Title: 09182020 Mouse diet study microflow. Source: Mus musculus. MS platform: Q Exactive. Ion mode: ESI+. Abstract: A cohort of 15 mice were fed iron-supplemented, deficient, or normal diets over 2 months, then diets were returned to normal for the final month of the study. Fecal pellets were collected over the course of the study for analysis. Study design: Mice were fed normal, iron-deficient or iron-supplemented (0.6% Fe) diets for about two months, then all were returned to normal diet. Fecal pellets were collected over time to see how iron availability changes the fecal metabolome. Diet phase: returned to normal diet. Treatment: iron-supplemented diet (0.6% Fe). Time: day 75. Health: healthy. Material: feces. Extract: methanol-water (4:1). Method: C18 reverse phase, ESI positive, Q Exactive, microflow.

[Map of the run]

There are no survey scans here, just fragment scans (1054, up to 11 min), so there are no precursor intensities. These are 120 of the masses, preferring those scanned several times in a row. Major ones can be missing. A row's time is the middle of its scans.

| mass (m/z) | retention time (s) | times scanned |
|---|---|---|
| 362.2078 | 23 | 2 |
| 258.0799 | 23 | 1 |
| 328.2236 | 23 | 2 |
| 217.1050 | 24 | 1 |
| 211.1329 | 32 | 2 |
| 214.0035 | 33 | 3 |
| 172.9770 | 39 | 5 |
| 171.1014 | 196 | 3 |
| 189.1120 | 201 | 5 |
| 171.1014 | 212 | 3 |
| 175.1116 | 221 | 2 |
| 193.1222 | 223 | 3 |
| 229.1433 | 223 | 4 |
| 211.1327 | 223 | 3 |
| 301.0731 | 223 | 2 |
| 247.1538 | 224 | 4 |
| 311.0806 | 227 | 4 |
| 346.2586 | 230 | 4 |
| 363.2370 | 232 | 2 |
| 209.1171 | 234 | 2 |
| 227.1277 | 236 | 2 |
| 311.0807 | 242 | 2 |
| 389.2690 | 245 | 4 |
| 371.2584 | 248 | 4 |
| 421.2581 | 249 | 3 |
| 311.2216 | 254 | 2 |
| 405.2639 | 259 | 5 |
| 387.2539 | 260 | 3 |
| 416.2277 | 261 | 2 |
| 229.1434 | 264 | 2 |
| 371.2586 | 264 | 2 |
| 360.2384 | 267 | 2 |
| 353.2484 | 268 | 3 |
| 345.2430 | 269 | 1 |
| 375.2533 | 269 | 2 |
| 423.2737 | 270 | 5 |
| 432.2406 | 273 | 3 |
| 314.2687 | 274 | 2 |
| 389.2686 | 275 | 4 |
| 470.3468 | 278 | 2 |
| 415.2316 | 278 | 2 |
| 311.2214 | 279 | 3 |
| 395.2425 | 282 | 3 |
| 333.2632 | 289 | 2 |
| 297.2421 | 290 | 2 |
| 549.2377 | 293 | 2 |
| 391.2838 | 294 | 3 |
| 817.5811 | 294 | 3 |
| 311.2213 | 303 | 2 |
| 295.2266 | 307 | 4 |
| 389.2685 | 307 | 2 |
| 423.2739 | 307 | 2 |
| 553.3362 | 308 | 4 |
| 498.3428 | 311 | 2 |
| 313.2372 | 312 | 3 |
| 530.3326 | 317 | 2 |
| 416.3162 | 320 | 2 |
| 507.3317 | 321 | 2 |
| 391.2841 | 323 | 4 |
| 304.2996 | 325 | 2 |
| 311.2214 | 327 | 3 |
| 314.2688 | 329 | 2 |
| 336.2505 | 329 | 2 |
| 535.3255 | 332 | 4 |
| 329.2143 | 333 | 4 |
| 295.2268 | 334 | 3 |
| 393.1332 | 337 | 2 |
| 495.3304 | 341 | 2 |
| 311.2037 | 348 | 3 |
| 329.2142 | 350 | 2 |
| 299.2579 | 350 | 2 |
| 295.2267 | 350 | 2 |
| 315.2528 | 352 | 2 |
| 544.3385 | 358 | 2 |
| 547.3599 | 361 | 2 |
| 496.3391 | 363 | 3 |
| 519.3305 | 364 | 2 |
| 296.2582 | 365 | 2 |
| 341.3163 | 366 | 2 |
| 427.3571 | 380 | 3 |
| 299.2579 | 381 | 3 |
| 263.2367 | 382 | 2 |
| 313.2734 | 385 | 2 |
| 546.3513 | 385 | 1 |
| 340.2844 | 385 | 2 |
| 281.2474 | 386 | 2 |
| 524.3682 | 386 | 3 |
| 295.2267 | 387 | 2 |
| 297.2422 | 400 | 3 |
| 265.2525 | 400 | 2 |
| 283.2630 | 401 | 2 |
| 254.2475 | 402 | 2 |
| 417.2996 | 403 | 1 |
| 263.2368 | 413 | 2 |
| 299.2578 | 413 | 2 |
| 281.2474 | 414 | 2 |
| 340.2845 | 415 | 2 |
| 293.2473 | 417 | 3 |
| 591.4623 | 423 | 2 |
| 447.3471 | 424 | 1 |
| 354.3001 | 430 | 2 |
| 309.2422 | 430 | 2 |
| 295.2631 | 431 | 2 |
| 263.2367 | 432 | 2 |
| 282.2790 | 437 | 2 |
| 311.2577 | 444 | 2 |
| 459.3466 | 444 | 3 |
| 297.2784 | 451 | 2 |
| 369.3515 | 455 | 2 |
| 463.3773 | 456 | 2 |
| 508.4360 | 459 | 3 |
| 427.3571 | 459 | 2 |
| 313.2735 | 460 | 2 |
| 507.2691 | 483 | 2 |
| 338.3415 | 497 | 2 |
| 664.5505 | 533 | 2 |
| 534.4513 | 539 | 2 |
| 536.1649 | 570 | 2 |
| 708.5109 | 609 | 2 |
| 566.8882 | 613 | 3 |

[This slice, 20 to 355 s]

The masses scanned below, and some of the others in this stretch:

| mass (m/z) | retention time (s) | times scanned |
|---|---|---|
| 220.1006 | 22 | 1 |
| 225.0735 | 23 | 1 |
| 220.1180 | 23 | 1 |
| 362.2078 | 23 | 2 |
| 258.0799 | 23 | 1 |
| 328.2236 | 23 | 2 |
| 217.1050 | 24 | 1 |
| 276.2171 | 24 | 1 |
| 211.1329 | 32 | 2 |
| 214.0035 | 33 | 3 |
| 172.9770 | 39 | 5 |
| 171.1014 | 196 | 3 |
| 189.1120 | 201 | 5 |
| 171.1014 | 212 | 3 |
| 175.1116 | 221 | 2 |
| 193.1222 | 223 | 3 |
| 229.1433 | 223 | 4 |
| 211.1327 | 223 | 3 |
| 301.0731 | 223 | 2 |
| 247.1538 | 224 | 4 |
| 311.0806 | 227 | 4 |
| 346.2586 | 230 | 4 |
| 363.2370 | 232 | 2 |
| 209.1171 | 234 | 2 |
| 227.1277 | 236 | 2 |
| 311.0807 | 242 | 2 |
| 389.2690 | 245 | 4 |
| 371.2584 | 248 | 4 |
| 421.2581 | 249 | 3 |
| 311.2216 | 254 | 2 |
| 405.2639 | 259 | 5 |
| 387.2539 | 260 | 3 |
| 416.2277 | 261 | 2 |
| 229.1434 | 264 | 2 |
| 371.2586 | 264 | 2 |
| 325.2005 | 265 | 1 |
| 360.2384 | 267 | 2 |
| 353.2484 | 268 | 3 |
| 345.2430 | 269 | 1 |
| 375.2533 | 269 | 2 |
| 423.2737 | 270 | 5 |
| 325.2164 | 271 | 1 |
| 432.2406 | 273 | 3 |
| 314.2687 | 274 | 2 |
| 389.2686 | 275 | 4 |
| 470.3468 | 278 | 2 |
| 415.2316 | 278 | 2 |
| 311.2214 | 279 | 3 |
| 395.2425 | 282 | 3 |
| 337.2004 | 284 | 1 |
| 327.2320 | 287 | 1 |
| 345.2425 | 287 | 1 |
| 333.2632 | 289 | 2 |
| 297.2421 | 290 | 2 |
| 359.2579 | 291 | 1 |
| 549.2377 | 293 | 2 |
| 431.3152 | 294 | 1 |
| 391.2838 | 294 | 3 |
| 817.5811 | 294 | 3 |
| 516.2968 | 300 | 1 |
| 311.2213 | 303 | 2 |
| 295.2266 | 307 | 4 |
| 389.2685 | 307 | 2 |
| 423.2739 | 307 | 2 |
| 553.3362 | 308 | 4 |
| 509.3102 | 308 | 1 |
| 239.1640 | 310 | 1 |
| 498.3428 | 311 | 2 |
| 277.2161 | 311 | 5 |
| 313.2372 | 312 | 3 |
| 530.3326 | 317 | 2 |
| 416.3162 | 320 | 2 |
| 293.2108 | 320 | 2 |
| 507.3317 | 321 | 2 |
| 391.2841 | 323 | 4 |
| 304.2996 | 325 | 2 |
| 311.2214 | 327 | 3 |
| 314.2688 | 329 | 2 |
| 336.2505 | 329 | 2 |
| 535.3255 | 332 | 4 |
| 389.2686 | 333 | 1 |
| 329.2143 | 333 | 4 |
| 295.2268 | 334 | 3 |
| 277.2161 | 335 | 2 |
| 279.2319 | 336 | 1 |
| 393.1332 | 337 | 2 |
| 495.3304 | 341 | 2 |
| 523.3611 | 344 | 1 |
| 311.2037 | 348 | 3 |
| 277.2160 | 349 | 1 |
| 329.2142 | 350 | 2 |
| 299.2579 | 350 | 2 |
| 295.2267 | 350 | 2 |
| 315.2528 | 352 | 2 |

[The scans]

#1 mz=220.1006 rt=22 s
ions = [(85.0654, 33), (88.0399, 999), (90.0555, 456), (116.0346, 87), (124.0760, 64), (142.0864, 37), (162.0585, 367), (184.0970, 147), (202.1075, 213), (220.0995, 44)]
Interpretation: Likely formula C9H17NO3S ([M+H]+, ion C9H18NO3S+). Class: Carboxylic acids and derivatives.
Peak assignments: 88.0399: C3H6NO2+ loss of C6H12OS; 90.0555: C3H8NO2+ loss of C6H10OS; 116.0346: C4H6NO3+ loss of C5H12S; 124.0760: C7H10NO+; 162.0585: C6H12NO2S+ loss of C3H6O; 184.0970: C9H14NO3+; 220.0995: C9H18NO3S+ precursor
Ranked candidates for C9H17NO3S [M+H]+: CSCCC(NCCC(C)=O)C(=O)O (in silico), p=17%; CC(=O)CC(C)NC(CCS)C(=O)O, p=13%; something else, p=70%

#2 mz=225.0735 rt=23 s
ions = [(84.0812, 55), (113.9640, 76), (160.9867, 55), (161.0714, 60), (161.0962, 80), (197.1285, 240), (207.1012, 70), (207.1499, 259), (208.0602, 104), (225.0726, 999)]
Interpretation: Not annotated.

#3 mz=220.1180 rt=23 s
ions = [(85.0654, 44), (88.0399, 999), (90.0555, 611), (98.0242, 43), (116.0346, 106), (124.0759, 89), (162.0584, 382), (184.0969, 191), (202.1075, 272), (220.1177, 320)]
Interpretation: [M+H]+ of C9H17NO5; best candidate, uncertain: pantothenic acid, CC(C)(CO)C(O)C(=O)NCCC(=O)O. Class: Organooxygen compounds.
Peak assignments: 85.0654: C5H9O+ loss of C4H9NO4; 88.0399: C3H6NO2+ loss of C6H12O3; 90.0555: C3H8NO2+ loss of C6H10O3; 98.0242: C4H4NO2+; 116.0346: C4H6NO3+ loss of C5H12O2; 124.0759: C7H10NO+; 184.0969: C9H14NO3+ loss of 2 H2O; 202.1075: C9H16NO4+ loss of H2O; 220.1177: C9H18NO5+ precursor
Ranked candidates for C9H17NO5 [M+H]+: pantothenic acid, CC(C)(CO)C(O)C(=O)NCCC(=O)O, p=65%; something else, p=35%

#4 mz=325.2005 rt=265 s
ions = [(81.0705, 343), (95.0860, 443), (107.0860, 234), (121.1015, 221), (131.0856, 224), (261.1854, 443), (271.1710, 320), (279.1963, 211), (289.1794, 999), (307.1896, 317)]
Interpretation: The ion is C18H29O5+.
Peak assignments: 81.0705: C6H9+; 95.0860: C7H11+; 107.0860: C8H11+; 131.0856: C10H11+ loss of C8H18O5; 261.1854: C17H25O2+ loss of CH2O2 + H2O; 279.1963: C17H27O3+ loss of CH2O2

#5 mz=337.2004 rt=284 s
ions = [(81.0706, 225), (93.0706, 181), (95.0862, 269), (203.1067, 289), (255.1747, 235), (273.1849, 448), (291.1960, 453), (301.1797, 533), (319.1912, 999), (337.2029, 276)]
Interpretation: The ion is C19H29O5+.
Peak assignments: 81.0706: C6H9+; 93.0706: C7H9+; 95.0862: C7H11+; 203.1067: C13H15O2+ loss of C6H14O3; 255.1747: C18H23O+; 273.1849: C18H25O2+ loss of CH2O2 + H2O; 291.1960: C18H27O3+ loss of CH2O2; 301.1797: C19H25O3+ loss of 2 H2O; 319.1912: C19H27O4+ loss of H2O; 337.2029: C19H29O5+ precursor

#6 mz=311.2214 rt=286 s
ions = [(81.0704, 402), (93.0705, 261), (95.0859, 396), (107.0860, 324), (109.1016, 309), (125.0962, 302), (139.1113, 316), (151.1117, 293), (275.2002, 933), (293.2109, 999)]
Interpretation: The ion is C18H31O4+.
Peak assignments: 81.0704: C6H9+; 93.0705: C7H9+; 95.0859: C7H11+; 107.0860: C8H11+; 109.1016: C8H13+; 125.0962: C8H13O+ loss of C10H18O3; 139.1113: C9H15O+ loss of C9H16O3; 151.1117: C10H15O+ loss of C8H16O3; 275.2002: C18H27O2+ loss of 2 H2O; 293.2109: C18H29O3+ loss of H2O

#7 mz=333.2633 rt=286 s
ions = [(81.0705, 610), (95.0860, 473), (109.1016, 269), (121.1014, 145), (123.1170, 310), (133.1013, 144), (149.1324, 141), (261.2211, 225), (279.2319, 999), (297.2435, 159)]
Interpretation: Likely formula C18H36O5 ([M+H]+, ion C18H37O5+). Class: Fatty Acyls.
Peak assignments: 81.0705: C6H9+; 95.0860: C7H11+; 109.1016: C8H13+; 123.1170: C9H15+; 149.1324: C11H17+; 261.2211: C18H29O+; 279.2319: C18H31O2+ loss of 3 H2O; 297.2435: C18H33O3+ loss of 2 H2O
Ranked candidates for C18H36O5 [M+H]+: CCCCCC(O)C(O)CC(O)CCCCCCCCC(=O)O (in silico), p=5%; 9,10,13-trihydroxystearic acid, CCCCCC(O)CCC(O)C(O)CCCCCCCC(=O)O, p=4%; 9,12,13-trihydroxyoctadecanoic acid, CCCCCC(O)C(O)CCC(O)CCCCCCCC(=O)O (in silico), p=3%; something else, p=88%

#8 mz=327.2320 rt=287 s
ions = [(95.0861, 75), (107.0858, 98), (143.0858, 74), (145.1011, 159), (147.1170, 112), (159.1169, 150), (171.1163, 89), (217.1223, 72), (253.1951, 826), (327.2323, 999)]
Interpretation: The ion is C22H31O2+.
Peak assignments: 95.0861: C7H11+; 107.0858: C8H11+; 143.0858: C11H11+ loss of C11H20O2; 145.1011: C11H13+ loss of C11H18O2; 159.1169: C12H15+ loss of C10H16O2; 171.1163: C13H15+ loss of C9H16O2; 217.1223: C14H17O2+ loss of C8H14; 253.1951: C19H25+ loss of C3H6O2; 327.2323: C22H31O2+ precursor

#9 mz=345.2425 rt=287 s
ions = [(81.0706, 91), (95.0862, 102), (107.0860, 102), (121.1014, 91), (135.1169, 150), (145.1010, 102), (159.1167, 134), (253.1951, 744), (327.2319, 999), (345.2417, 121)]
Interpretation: The ion is C22H33O3+.
Peak assignments: 81.0706: C6H9+; 95.0862: C7H11+; 107.0860: C8H11+; 145.1010: C11H13+; 159.1167: C12H15+ loss of C10H18O3; 253.1951: C19H25+ loss of C3H8O3; 327.2319: C22H31O2+ loss of H2O; 345.2417: C22H33O3+ precursor
Ranked candidates: Dinorhyocholic acid, CC(C(=O)O)C1CCC2C3C(O)C(O)C4CC(O)CCC4(C)C3CCC12C as [M+H-2H2O]+, p=17%; CC1C(=O)OC2CC3C4CCC5CC6OC6CC5(C)C4CCC3(C)C21 as [M+H]+, p=9%; CC1C(=O)OC2CC3C4CCC5CC(O)C(O)CC5(C)C4CCC3(C)C21 as [M+H-H2O]+, p=7%; CC(C(=O)O)C1CCC2C3CC(=O)C45CC4CCC5(C)C3CCC12C as [M+H]+, p=4%; CC1C(=O)OC2CC3C4CCC5CC(=O)CCC5(C)C4CCC3(C)C21 as [M+H]+, p=4%; something else, p=59%

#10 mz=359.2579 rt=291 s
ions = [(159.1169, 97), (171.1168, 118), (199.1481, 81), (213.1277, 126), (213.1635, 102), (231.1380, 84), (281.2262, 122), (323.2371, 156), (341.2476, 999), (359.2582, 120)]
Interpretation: The ion is C23H35O3+. Class: Steroids and steroid derivatives.
Peak assignments: 159.1169: C12H15+; 171.1168: C13H15+ loss of C10H20O3; 199.1481: C15H19+ loss of C8H16O3; 213.1277: C15H17O+ loss of C8H18O2; 213.1635: C16H21+ loss of C7H14O3; 231.1380: C15H19O2+ loss of C8H16O; 281.2262: C21H29+ loss of C2H6O3; 323.2371: C23H31O+ loss of 2 H2O; 341.2476: C23H33O2+ loss of H2O; 359.2582: C23H35O3+ precursor

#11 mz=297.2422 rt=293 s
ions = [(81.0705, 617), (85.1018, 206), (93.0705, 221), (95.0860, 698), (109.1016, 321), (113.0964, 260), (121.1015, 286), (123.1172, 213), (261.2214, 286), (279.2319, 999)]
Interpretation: Elutes with scan 7, and together they fit one molecule, C18H36O5, as [M+H]+ there and [M+H-2H2O]+ here. The ion is then C18H33O3+.
Peak assignments: 81.0705: C6H9+; 85.1018: C6H13+; 93.0705: C7H9+; 95.0860: C7H11+; 109.1016: C8H13+ loss of C10H20O3; 113.0964: C7H13O+ loss of C11H20O2; 123.1172: C9H15+ loss of C9H18O3; 261.2214: C18H29O+ loss of 2 H2O; 279.2319: C18H31O2+ loss of H2O

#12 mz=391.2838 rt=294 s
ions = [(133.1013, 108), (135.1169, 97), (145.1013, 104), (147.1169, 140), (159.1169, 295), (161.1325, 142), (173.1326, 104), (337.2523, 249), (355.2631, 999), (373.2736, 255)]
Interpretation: Likely formula C24H38O4 ([M+H]+, ion C24H39O4+). Class: Steroids and steroid derivatives.
Peak assignments: 145.1013: C11H13+; 159.1169: C12H15+; 161.1325: C12H17+; 173.1326: C13H17+; 355.2631: C24H35O2+ loss of 2 H2O; 373.2736: C24H37O3+ loss of H2O
Ranked candidates for C24H38O4 [M+H]+: CC(CCC(=O)O)C1CCC2C3CC(=O)C4CC(O)CCC4(C)C3CCC12C, p=9%; 3beta,7beta-Dihydroxychol-5-en-24-oic Acid, CC(CCC(=O)O)C1CCC2C3C(O)C=C4CC(O)CCC4(C)C3CCC12C, p=5%; something else, p=86%

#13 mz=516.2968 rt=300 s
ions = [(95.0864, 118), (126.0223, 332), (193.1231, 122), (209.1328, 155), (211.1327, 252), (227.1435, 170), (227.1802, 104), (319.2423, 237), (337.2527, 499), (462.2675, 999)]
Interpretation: Tentative: Taurocholic acid (C26H45NO7S, [M+H]+), CC(CCC(=O)NCCS(=O)(=O)O)C1CCC2C3C(O)CC4CC(O)CCC4(C)C3CC(O)C12C, or a close isomer. Belongs to Lipids and lipid-like molecules / Steroids and steroid derivatives.
Peak assignments: 95.0864: C7H11+; 126.0223: C2H8NO3S+; 209.1328: C16H17+; 227.1435: C16H19O+; 227.1802: C17H23+; 319.2423: C24H31+; 337.2527: C24H33O+; 462.2675: C26H40NO4S+ loss of 3 H2O

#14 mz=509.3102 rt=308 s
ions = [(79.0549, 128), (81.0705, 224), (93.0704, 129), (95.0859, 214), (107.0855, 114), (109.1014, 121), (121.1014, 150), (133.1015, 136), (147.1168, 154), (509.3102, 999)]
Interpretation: Tentative composition C28H45O8+.
Peak assignments: 79.0549: C6H7+; 81.0705: C6H9+; 93.0704: C7H9+; 95.0859: C7H11+; 107.0855: C8H11+; 109.1014: C8H13+; 509.3102: C28H45O8+ precursor

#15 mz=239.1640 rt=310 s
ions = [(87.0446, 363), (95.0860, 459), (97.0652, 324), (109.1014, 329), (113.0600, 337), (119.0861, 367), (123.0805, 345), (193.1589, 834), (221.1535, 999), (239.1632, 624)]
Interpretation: Level 3: related to the [M+H-H2O]+ ion of 5-hydroxyculmorin, CC1(C)C(O)CCC2(C)C3C(O)CC2(C)C(O)C31, with +O -CH2 (+1.9793 Da). That gives C14H23O3+. The scaffold is a hypothesis.
Peak assignments: 87.0446: C4H7O2+ loss of C10H16O; 95.0860: C7H11+ loss of C7H12O3; 97.0652: C6H9O+ loss of C8H14O2; 109.1014: C8H13+ loss of C6H10O3; 113.0600: C6H9O2+ loss of C8H14O; 119.0861: C9H11+ loss of C5H12O3; 123.0805: C8H11O+ loss of C6H12O2; 193.1589: C13H21O+ loss of CH2O2; 221.1535: C14H21O2+ loss of H2O; 239.1632: C14H23O3+ precursor

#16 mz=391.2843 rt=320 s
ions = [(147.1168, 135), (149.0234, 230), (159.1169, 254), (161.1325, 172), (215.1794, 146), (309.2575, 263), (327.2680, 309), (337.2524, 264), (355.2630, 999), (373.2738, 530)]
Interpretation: The ion is C24H39O4+. Class: Steroids and steroid derivatives.
Peak assignments: 149.0234: C8H5O3+; 159.1169: C12H15+; 161.1325: C12H17+; 215.1794: C16H23+ loss of C8H16O4; 309.2575: C23H33+; 337.2524: C24H33O+ loss of 3 H2O; 355.2630: C24H35O2+ loss of 2 H2O; 373.2738: C24H37O3+ loss of H2O

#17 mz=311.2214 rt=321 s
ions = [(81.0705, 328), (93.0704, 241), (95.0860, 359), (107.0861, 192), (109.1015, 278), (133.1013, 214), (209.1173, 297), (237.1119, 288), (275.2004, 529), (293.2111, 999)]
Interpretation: The ion is C18H31O4+.
Peak assignments: 81.0705: C6H9+; 93.0704: C7H9+; 95.0860: C7H11+; 107.0861: C8H11+; 109.1015: C8H13+; 209.1173: C12H17O3+ loss of C6H14O; 275.2004: C18H27O2+ loss of 2 H2O; 293.2111: C18H29O3+ loss of H2O

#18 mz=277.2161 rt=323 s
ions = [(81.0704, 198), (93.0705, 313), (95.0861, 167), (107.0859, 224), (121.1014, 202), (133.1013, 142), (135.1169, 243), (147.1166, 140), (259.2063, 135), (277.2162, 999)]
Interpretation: The ion is C18H29O2+.
Peak assignments: 81.0704: C6H9+ loss of C12H20O2; 93.0705: C7H9+ loss of C11H20O2; 95.0861: C7H11+ loss of C11H18O2; 107.0859: C8H11+ loss of C10H18O2; 259.2063: C18H27O+ loss of H2O; 277.2162: C18H29O2+ precursor

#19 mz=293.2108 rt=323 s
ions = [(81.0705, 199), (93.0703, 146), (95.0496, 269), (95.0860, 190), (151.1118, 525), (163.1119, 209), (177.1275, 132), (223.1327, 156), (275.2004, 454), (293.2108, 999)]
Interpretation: The ion is C18H29O3+.
Peak assignments: 81.0705: C6H9+; 93.0703: C7H9+; 95.0496: C6H7O+ loss of C12H22O2; 95.0860: C7H11+ loss of C11H18O3; 151.1118: C10H15O+ loss of C8H14O2; 163.1119: C11H15O+ loss of C7H14O2; 177.1275: C12H17O+ loss of C6H12O2; 223.1327: C13H19O3+ loss of C5H10; 275.2004: C18H27O2+ loss of H2O; 293.2108: C18H29O3+ precursor

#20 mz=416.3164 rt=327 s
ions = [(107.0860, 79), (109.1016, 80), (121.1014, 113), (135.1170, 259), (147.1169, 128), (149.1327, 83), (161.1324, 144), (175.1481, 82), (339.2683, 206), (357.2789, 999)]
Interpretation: The ion is C26H42NO3+. Class: Steroids and steroid derivatives.
Peak assignments: 107.0860: C8H11+; 109.1016: C8H13+; 149.1327: C11H17+; 161.1324: C12H17+; 175.1481: C13H19+; 339.2683: C24H35O+ loss of C2H7NO2; 357.2789: C24H37O2+ loss of C2H5NO

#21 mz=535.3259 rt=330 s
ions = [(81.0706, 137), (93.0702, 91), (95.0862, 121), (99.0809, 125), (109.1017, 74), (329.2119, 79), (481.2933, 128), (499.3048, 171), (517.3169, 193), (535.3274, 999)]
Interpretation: The ion is C30H47O8+.
Peak assignments: 81.0706: C6H9+; 93.0702: C7H9+; 95.0862: C7H11+; 99.0809: C6H11O+; 109.1017: C8H13+; 329.2119: C21H29O3+; 517.3169: C30H45O7+ loss of H2O; 535.3274: C30H47O8+ precursor

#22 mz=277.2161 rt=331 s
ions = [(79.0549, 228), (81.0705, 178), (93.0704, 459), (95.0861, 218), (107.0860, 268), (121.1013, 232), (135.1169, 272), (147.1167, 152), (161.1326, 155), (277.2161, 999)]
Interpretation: The ion is C18H29O2+.
Peak assignments: 79.0549: C6H7+ loss of C12H22O2; 81.0705: C6H9+ loss of C12H20O2; 93.0704: C7H9+ loss of C11H20O2; 95.0861: C7H11+ loss of C11H18O2; 107.0860: C8H11+ loss of C10H18O2; 161.1326: C12H17+ loss of C6H12O2; 277.2161: C18H29O2+ precursor

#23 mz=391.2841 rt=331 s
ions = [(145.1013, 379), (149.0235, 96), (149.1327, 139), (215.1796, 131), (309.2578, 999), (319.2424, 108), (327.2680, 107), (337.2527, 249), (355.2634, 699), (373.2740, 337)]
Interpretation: 12-Ketolithocholic acid, C24H38O4, [M+H]+, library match (level 2). SMILES CC(CCC(=O)O)C1CCC2C3CCC4CC(O)CCC4(C)C3CC(=O)C12C. Compound class: Lipids and lipid-like molecules / Steroids and steroid derivatives.
Peak assignments: 145.1013: C11H13+; 149.1327: C11H17+; 215.1796: C16H23+ loss of C8H16O4; 309.2578: C23H33+; 319.2424: C24H31+; 327.2680: C23H35O+ loss of CH2O2 + H2O; 337.2527: C24H33O+ loss of 3 H2O; 355.2634: C24H35O2+ loss of 2 H2O; 373.2740: C24H37O3+ loss of H2O

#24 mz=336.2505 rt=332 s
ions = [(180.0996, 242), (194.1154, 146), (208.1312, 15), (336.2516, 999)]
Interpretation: The ion is C18H35NNaO3+. Another ion of the same compound would help confirm this.
Peak assignments: 180.0996: C8H15NNaO2+ loss of C10H20O; 194.1154: C9H17NNaO2+ loss of C9H18O; 208.1312: C10H19NNaO2+ loss of C8H16O; 336.2516: C18H35NNaO3+ precursor

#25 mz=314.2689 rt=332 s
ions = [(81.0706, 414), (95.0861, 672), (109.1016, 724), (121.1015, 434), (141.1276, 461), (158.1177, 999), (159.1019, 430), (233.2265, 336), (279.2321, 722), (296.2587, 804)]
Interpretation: The ion is C18H36NO3+. Class: Fatty Acyls.
Peak assignments: 81.0706: C6H9+; 95.0861: C7H11+; 109.1016: C8H13+; 141.1276: C9H17O+ loss of C9H19NO2; 158.1177: C8H16NO2+ loss of C10H20O; 159.1019: C8H15O3+ loss of C10H21N; 233.2265: C17H29+; 279.2321: C18H31O2+ loss of H2O + NH3; 296.2587: C18H34NO2+ loss of H2O

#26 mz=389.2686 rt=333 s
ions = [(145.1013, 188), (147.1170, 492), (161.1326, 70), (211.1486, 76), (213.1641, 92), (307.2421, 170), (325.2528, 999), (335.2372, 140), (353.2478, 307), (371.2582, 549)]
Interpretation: The ion is C24H37O4+. Class: Steroids and steroid derivatives.
Peak assignments: 145.1013: C11H13+; 161.1326: C12H17+; 211.1486: C16H19+ loss of C8H18O4; 213.1641: C16H21+ loss of C8H16O4; 307.2421: C23H31+; 325.2528: C23H33O+ loss of CH2O2 + H2O; 335.2372: C24H31O+ loss of 3 H2O; 353.2478: C24H33O2+ loss of 2 H2O; 371.2582: C24H35O3+ loss of H2O

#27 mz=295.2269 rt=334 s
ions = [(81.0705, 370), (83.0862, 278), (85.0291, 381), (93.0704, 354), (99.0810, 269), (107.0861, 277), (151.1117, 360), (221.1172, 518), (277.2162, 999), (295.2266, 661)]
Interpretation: The ion is C18H31O3+.
Peak assignments: 81.0705: C6H9+; 83.0862: C6H11+; 85.0291: C4H5O2+; 93.0704: C7H9+; 99.0810: C6H11O+ loss of C12H20O2; 107.0861: C8H11+ loss of C10H20O3; 151.1117: C10H15O+ loss of C8H16O2; 277.2162: C18H29O2+ loss of H2O; 295.2266: C18H31O3+ precursor

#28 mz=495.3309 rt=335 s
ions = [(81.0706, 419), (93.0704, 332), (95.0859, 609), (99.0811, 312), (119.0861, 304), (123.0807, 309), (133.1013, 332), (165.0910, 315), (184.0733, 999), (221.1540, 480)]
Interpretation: Formula only (level 4): ion C28H47O7+; adduct uncertain.
Peak assignments: 81.0706: C6H9+; 93.0704: C7H9+; 95.0859: C7H11+; 99.0811: C6H11O+; 119.0861: C9H11+; 123.0807: C8H11O+; 165.0910: C10H13O2+; 221.1540: C14H21O2+

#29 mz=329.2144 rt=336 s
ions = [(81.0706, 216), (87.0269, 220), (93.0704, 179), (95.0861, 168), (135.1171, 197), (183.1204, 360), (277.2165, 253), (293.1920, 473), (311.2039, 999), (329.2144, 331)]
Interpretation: The ion is C18H33O3S+.
Peak assignments: 81.0706: C6H9+; 87.0269: C4H7S+; 93.0704: C7H9+; 95.0861: C7H11+; 183.1204: C11H19S+ loss of C7H14O3; 277.2165: C18H29O2+; 311.2039: C18H31O2S+ loss of H2O; 329.2144: C18H33O3S+ precursor

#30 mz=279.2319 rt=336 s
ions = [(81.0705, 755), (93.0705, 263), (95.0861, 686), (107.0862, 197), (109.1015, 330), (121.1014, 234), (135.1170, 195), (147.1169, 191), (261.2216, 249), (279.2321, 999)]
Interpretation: The ion is C18H31O2+. Class: Fatty Acyls.
Peak assignments: 81.0705: C6H9+ loss of C12H22O2; 93.0705: C7H9+ loss of C11H22O2; 95.0861: C7H11+ loss of C11H20O2; 107.0862: C8H11+ loss of C10H20O2; 109.1015: C8H13+ loss of C10H18O2; 261.2216: C18H29O+ loss of H2O; 279.2321: C18H31O2+ precursor

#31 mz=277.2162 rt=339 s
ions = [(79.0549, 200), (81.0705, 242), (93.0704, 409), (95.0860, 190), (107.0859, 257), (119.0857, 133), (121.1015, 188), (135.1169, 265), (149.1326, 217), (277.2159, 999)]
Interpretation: The ion is C18H29O2+.
Peak assignments: 79.0549: C6H7+ loss of C12H22O2; 81.0705: C6H9+ loss of C12H20O2; 93.0704: C7H9+ loss of C11H20O2; 95.0860: C7H11+ loss of C11H18O2; 107.0859: C8H11+ loss of C10H18O2; 119.0857: C9H11+ loss of C9H18O2; 149.1326: C11H17+ loss of C7H12O2; 277.2159: C18H29O2+ precursor

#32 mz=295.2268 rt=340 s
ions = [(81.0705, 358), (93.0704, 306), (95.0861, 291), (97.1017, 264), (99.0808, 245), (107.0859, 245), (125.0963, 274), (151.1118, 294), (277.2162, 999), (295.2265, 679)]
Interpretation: The ion is C18H31O3+. Class: Fatty Acyls.
Peak assignments: 81.0705: C6H9+; 93.0704: C7H9+; 95.0861: C7H11+; 97.1017: C7H13+ loss of C11H18O3; 99.0808: C6H11O+ loss of C12H20O2; 107.0859: C8H11+ loss of C10H20O3; 125.0963: C8H13O+ loss of C10H18O2; 151.1118: C10H15O+ loss of C8H16O2; 277.2162: C18H29O2+ loss of H2O; 295.2265: C18H31O3+ precursor

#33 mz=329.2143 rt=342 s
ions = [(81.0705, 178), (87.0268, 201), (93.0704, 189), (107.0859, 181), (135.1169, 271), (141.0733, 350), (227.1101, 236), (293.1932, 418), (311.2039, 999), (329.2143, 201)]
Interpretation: Tentative composition C18H33O3S+.
Peak assignments: 81.0705: C6H9+; 87.0268: C4H7S+; 93.0704: C7H9+; 107.0859: C8H11+; 141.0733: C8H13S+ loss of C10H20O3; 227.1101: C12H19O2S+ loss of C6H14O; 293.1932: C18H29OS+ loss of 2 H2O; 311.2039: C18H31O2S+ loss of H2O; 329.2143: C18H33O3S+ precursor

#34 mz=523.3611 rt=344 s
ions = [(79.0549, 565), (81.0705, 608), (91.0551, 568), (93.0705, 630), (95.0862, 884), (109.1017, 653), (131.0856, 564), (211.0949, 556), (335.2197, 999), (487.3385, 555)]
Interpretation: Small ions: 131.0856 C10H11+, 109.1017 C8H13+, 95.0862 C7H11+, 93.0705 C7H9+, 81.0705 C6H9+.

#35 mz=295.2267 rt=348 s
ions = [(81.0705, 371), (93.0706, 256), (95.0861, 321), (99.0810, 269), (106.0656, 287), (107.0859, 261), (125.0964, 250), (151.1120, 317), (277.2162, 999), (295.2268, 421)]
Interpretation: Likely formula C18H30O3 ([M+H]+, ion C18H31O3+).
Peak assignments: 81.0705: C6H9+; 93.0706: C7H9+; 95.0861: C7H11+; 99.0810: C6H11O+ loss of C12H20O2; 107.0859: C8H11+ loss of C10H20O3; 125.0964: C8H13O+ loss of C10H18O2; 151.1120: C10H15O+ loss of C8H16O2; 277.2162: C18H29O2+ loss of H2O; 295.2268: C18H31O3+ precursor

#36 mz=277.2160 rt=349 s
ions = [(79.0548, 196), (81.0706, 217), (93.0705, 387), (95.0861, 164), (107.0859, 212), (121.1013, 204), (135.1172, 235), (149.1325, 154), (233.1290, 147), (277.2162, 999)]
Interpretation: The ion is C18H29O2+.
Peak assignments: 79.0548: C6H7+ loss of C12H22O2; 81.0706: C6H9+ loss of C12H20O2; 93.0705: C7H9+ loss of C11H20O2; 95.0861: C7H11+ loss of C11H18O2; 107.0859: C8H11+ loss of C10H18O2; 149.1325: C11H17+ loss of C7H12O2; 277.2162: C18H29O2+ precursor

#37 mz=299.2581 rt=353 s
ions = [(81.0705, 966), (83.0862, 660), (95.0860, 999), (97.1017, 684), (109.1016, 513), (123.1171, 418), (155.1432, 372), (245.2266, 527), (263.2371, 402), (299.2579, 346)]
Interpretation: The ion is C18H35O3+.
Peak assignments: 81.0705: C6H9+; 83.0862: C6H11+; 95.0860: C7H11+; 97.1017: C7H13+; 109.1016: C8H13+ loss of C10H22O3; 123.1171: C9H15+ loss of C9H20O3; 155.1432: C10H19O+ loss of C8H16O2; 245.2266: C18H29+ loss of 3 H2O; 263.2371: C18H31O+ loss of 2 H2O; 299.2579: C18H35O3+ precursor

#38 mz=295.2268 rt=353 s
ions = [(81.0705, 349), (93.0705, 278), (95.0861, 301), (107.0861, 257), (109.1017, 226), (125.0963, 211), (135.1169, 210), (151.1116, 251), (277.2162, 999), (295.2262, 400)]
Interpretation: The ion is C18H31O3+.
Peak assignments: 81.0705: C6H9+; 93.0705: C7H9+; 95.0861: C7H11+; 107.0861: C8H11+ loss of C10H20O3; 109.1017: C8H13+ loss of C10H18O3; 125.0963: C8H13O+ loss of C10H18O2; 151.1116: C10H15O+ loss of C8H16O2; 277.2162: C18H29O2+ loss of H2O; 295.2262: C18H31O3+ precursor

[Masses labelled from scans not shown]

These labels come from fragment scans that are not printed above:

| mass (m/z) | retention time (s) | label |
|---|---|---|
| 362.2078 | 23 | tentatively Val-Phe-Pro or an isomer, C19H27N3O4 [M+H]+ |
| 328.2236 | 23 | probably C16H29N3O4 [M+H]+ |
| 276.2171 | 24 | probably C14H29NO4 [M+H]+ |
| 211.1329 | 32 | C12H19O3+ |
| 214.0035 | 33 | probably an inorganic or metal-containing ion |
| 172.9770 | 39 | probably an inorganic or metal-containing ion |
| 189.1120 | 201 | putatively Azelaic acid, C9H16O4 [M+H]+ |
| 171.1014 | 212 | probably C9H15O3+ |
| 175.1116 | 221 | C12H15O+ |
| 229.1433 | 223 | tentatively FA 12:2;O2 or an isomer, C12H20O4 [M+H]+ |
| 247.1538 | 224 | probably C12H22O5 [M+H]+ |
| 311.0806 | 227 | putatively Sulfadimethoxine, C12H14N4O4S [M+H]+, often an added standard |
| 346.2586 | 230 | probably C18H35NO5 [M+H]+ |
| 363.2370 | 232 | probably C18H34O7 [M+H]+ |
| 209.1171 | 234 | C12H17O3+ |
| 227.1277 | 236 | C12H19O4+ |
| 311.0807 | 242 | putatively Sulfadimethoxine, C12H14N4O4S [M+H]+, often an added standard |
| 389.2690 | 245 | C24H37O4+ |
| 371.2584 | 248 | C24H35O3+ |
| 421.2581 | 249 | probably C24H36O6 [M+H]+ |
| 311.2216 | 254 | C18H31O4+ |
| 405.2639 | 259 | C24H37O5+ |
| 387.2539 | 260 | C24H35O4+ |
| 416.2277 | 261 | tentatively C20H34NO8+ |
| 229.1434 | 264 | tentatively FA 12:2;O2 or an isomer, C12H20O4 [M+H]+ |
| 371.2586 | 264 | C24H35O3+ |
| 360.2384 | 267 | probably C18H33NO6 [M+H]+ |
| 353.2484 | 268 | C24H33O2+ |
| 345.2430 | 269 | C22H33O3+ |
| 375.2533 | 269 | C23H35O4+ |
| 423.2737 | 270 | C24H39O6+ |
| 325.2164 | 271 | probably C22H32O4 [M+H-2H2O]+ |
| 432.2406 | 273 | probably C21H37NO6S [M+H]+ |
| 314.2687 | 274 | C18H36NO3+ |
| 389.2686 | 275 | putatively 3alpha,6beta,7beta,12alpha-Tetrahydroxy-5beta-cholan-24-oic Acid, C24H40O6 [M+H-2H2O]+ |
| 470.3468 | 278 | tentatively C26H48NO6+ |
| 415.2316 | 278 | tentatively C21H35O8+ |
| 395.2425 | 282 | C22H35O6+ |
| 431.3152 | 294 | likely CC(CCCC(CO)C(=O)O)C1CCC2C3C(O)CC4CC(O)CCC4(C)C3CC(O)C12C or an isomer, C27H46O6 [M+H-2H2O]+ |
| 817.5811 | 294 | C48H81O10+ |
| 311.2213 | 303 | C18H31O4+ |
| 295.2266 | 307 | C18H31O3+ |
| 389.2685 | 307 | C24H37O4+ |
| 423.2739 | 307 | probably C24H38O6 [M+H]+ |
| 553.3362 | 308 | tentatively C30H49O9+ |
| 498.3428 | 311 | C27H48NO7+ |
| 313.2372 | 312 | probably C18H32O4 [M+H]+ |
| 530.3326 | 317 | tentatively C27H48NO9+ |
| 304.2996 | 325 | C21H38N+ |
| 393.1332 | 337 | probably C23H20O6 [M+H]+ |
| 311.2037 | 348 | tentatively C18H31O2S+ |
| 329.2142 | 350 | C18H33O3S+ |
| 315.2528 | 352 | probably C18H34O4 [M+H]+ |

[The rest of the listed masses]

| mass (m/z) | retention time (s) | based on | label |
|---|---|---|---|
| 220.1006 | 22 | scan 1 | probably C9H17NO3S [M+H]+ |
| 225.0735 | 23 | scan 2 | unlabelled |
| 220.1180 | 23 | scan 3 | tentatively pantothenic acid, C9H17NO5 [M+H]+ |
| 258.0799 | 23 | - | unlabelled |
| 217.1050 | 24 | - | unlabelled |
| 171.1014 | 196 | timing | probably [M+H-H2O]+ of the molecule that gives 189.1120 (putatively Azelaic acid) |
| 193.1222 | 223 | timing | probably [M+H-2H2O]+ of the molecule that gives 229.1433 (tentatively FA 12:2;O2 or an isomer) |
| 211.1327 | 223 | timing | probably [M+H-H2O]+ of the molecule that gives 229.1433 (tentatively FA 12:2;O2 or an isomer) |
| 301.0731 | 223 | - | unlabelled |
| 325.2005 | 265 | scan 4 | C18H29O5+ |
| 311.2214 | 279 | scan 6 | C18H31O4+ |
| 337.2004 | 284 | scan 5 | C19H29O5+ |
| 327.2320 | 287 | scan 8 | C22H31O2+ |
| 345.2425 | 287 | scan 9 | C22H33O3+ |
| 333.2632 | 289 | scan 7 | probably C18H36O5 [M+H]+ |
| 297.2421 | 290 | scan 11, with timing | probably [M+H-2H2O]+ of the molecule that gives 333.2632 (C18H36O5) |
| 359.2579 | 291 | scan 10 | C23H35O3+ |
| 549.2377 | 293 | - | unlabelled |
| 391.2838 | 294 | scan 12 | probably C24H38O4 [M+H]+ |
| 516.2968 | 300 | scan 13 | tentatively Taurocholic acid or an isomer, C26H45NO7S [M+H]+ |
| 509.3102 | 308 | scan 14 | tentatively C28H45O8+ |
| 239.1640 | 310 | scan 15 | C14H23O3+ |
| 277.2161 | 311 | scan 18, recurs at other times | C18H29O2+ (perhaps background, or a peak's tail) |
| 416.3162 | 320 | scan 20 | C26H42NO3+ |
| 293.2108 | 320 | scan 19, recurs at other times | C18H29O3+ (perhaps background, or a peak's tail) |
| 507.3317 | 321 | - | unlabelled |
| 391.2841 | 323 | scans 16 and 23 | putatively 12-Ketolithocholic acid, C24H38O4 [M+H]+ |
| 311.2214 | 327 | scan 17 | C18H31O4+ |
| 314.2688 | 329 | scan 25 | C18H36NO3+ |
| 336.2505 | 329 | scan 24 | probably C18H35NNaO3+ |
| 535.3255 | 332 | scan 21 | C30H47O8+ |
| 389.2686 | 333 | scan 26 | C24H37O4+ |
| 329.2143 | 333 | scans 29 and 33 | C18H33O3S+ |
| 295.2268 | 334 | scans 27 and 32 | C18H31O3+ |
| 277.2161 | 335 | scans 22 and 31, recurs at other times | C18H29O2+ (perhaps background, or a peak's tail) |
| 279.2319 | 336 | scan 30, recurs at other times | C18H31O2+ (perhaps background, or a peak's tail) |
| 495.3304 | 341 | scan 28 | C28H47O7+ |
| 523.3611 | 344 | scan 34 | unlabelled |
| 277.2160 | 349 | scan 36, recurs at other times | C18H29O2+ (perhaps background, or a peak's tail) |
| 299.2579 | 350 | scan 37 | C18H35O3+ |
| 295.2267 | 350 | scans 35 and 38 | probably C18H30O3 [M+H]+ |

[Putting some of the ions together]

- At 201 s, 2 masses probably come from one molecule, putatively Azelaic acid (C9H16O4): 189.1120 [M+H]+ and 171.1014 [M+H-H2O]+.
- At 223 s, 3 masses probably come from one molecule, tentatively FA 12:2;O2 or an isomer (C12H20O4): 229.1433 [M+H]+, 211.1327 [M+H-H2O]+ and 193.1222 [M+H-2H2O]+.
- At 289 s, 2 masses probably come from one molecule, C18H36O5: 333.2632 [M+H]+ and 297.2421 [M+H-2H2O]+.